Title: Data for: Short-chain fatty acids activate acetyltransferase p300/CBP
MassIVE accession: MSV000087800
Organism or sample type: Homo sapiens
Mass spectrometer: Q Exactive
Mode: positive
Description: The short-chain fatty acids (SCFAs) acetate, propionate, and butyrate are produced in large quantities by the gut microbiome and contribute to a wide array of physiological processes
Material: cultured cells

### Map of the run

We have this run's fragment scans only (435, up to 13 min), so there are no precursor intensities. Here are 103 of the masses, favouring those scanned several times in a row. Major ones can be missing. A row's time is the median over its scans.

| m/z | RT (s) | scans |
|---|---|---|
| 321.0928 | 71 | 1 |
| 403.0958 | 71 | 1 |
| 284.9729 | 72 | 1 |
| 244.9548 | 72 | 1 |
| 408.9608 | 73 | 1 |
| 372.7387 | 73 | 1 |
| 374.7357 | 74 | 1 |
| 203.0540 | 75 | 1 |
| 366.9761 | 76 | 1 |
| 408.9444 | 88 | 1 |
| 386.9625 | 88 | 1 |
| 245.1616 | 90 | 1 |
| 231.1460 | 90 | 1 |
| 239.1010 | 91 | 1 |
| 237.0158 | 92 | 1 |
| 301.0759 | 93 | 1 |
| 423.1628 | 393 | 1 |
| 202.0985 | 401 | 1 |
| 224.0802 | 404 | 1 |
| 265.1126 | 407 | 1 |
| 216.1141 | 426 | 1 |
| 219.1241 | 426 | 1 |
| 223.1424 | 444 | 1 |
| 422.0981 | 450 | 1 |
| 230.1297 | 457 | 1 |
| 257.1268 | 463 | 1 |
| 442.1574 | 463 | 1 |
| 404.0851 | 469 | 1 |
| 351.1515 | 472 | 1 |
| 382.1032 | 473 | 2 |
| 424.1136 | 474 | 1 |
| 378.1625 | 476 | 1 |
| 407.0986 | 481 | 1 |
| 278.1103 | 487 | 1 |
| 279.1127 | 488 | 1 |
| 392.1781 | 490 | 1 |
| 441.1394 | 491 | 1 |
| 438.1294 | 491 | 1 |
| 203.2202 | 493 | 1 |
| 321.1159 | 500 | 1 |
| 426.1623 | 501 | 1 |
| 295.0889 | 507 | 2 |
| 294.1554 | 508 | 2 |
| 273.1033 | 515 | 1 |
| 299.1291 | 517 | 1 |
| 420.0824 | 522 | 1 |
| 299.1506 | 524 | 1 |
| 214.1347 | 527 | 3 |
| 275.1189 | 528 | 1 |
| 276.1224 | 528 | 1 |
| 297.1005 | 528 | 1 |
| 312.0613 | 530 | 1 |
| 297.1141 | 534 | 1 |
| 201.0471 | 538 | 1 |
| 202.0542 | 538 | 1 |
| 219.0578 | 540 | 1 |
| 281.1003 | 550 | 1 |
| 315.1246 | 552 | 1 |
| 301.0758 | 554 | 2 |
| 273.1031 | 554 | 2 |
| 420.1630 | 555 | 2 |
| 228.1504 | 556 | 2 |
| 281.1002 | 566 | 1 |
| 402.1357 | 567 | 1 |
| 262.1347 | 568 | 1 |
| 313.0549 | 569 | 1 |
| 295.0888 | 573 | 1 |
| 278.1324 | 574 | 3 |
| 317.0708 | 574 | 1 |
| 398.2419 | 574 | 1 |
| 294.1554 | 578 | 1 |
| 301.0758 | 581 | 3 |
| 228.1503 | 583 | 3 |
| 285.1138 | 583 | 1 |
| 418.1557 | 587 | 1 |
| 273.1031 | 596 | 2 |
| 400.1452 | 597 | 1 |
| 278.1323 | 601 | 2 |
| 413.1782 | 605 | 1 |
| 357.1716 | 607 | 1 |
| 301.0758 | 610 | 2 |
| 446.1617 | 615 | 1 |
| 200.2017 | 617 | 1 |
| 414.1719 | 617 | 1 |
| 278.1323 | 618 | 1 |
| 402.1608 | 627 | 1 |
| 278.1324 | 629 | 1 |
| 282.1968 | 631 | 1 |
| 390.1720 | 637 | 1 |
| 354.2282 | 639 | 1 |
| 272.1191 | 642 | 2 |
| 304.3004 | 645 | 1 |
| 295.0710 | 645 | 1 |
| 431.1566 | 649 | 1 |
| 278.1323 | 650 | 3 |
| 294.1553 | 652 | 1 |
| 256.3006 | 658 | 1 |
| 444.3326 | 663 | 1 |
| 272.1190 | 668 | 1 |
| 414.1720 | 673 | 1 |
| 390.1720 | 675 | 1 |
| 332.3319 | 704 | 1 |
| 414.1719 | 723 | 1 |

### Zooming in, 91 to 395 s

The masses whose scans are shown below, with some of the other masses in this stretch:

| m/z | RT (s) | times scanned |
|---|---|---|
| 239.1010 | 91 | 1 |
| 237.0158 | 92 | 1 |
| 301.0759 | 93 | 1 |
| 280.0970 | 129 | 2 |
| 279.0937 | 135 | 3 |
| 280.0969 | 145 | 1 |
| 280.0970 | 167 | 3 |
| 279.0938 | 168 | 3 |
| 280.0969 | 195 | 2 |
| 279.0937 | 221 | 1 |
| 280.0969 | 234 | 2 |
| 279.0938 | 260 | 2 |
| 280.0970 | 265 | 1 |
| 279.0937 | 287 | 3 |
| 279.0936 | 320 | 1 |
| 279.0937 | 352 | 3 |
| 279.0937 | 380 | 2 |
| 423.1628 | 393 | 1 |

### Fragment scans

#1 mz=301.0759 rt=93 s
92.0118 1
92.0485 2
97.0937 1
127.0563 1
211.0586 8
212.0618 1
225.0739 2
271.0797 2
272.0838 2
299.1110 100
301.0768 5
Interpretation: Ion formula probably C18H15NaOP+. Another ion of the same compound would help confirm this. Some main peaks are unassigned, so the spectrum may be mixed.

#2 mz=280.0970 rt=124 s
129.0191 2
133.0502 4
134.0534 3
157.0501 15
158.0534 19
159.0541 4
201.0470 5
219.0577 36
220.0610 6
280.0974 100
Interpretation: Ion formula probably C18H16OP+. What was isolated is the M+1 isotope of that ion.

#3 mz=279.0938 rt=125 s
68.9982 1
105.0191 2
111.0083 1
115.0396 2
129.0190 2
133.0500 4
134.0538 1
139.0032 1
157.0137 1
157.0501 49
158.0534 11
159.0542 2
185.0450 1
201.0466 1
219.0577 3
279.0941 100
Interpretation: Ion formula probably C18H16OP+.

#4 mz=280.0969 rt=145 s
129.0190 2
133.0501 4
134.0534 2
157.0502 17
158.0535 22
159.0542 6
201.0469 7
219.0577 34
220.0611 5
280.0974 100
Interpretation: Ion formula probably C18H16OP+. What was isolated is the M+1 isotope of that ion.

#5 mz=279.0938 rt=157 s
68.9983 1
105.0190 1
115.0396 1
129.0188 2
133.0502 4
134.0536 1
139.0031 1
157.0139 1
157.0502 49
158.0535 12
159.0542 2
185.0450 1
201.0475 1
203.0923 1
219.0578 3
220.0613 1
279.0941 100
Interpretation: Ion formula probably C18H16OP+.

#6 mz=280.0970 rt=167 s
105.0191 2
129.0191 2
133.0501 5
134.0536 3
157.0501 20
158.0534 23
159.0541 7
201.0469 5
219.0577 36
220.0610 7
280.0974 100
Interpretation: Ion formula probably C18H16OP+. What was isolated is the M+1 isotope of that ion.

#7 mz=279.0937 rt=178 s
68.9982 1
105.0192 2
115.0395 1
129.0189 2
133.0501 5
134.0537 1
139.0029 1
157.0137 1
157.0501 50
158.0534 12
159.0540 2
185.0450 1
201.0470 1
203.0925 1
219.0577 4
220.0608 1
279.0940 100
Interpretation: Ion formula probably C18H16OP+.

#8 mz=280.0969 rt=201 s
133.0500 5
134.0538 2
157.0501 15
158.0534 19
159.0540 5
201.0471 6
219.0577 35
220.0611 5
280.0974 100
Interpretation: Ion formula probably C18H16OP+. What was isolated is the M+1 isotope of that ion.

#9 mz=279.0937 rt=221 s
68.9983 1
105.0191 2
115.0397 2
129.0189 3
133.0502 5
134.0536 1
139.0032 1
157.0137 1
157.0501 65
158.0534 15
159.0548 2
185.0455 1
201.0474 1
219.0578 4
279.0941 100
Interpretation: Ion formula probably C18H16OP+.

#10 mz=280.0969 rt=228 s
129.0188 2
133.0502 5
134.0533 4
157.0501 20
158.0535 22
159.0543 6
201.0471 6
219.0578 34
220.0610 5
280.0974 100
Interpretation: Ion formula probably C18H16OP+. What was isolated is the M+1 isotope of that ion.

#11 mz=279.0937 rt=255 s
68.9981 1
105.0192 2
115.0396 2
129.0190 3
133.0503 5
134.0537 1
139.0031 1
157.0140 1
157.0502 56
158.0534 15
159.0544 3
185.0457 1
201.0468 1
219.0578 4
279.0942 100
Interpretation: Ion formula probably C18H16OP+.

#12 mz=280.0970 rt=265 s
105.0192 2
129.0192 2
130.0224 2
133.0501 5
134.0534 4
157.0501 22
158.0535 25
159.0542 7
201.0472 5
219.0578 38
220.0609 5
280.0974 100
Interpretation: Ion formula probably C18H16OP+. What was isolated is the M+1 isotope of that ion.

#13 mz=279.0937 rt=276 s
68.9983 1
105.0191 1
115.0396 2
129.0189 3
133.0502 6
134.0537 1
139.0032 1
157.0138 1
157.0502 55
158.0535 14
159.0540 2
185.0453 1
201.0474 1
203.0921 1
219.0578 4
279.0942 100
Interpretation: Ion formula probably C18H16OP+.

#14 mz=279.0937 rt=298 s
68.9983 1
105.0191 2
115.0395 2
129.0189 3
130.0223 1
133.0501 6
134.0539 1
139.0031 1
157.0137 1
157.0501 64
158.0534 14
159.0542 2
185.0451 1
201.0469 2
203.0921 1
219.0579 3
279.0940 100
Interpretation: Ion formula probably C18H16OP+.

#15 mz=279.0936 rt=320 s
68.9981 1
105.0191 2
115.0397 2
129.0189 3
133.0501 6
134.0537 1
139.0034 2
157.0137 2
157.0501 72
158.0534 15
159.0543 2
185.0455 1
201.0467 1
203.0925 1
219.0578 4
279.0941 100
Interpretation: Ion formula probably C18H16OP+.

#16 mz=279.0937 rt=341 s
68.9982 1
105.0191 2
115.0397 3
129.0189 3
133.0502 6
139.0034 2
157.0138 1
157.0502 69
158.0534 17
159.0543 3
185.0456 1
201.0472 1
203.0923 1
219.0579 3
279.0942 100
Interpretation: Ion formula probably C18H16OP+.

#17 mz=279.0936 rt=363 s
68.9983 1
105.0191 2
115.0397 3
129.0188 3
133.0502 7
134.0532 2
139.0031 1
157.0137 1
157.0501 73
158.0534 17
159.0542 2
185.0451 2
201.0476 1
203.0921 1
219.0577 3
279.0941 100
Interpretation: Ion formula probably C18H16OP+.

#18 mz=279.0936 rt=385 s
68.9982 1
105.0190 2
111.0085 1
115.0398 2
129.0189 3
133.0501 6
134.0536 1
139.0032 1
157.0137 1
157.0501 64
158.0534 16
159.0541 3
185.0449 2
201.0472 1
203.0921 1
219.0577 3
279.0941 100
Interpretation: Ion formula probably C18H16OP+.

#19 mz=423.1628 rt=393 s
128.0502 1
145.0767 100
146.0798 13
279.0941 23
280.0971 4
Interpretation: Low-mass fragments fit 145.0767 C9H9N2+. Ranked ion formulas (unconfirmed): C17H31N2O6S2+ 0.18.

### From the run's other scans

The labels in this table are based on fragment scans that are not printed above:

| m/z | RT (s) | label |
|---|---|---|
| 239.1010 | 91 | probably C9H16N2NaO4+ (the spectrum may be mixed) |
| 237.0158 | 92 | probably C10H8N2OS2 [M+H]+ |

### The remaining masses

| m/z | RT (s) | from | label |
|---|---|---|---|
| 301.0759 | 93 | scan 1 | tentatively C18H15NaOP+ (the spectrum may be mixed) |
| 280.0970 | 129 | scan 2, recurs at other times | perhaps an isotope peak of C18H16OP+ (perhaps background, or a peak's tail) |
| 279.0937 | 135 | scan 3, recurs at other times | tentatively C18H16OP+ (perhaps background, or a peak's tail) |
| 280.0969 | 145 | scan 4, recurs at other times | perhaps an isotope peak of C18H16OP+ (perhaps background, or a peak's tail) |
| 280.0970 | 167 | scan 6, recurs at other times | perhaps an isotope peak of C18H16OP+ (perhaps background, or a peak's tail) |
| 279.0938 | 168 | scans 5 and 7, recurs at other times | tentatively C18H16OP+ (perhaps background, or a peak's tail) |
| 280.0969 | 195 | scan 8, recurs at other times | perhaps an isotope peak of C18H16OP+ (perhaps background, or a peak's tail) |
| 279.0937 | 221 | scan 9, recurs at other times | tentatively C18H16OP+ (perhaps background, or a peak's tail) |
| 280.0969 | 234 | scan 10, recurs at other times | perhaps an isotope peak of C18H16OP+ (perhaps background, or a peak's tail) |
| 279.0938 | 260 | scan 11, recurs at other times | tentatively C18H16OP+ (perhaps background, or a peak's tail) |
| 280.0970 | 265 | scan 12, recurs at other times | perhaps an isotope peak of C18H16OP+ (perhaps background, or a peak's tail) |
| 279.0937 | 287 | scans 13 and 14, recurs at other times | tentatively C18H16OP+ (perhaps background, or a peak's tail) |
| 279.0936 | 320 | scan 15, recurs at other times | tentatively C18H16OP+ (perhaps background, or a peak's tail) |
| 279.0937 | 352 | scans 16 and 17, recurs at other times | tentatively C18H16OP+ (perhaps background, or a peak's tail) |
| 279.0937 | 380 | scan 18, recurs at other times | tentatively C18H16OP+ (perhaps background, or a peak's tail) |
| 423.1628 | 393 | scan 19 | unknown |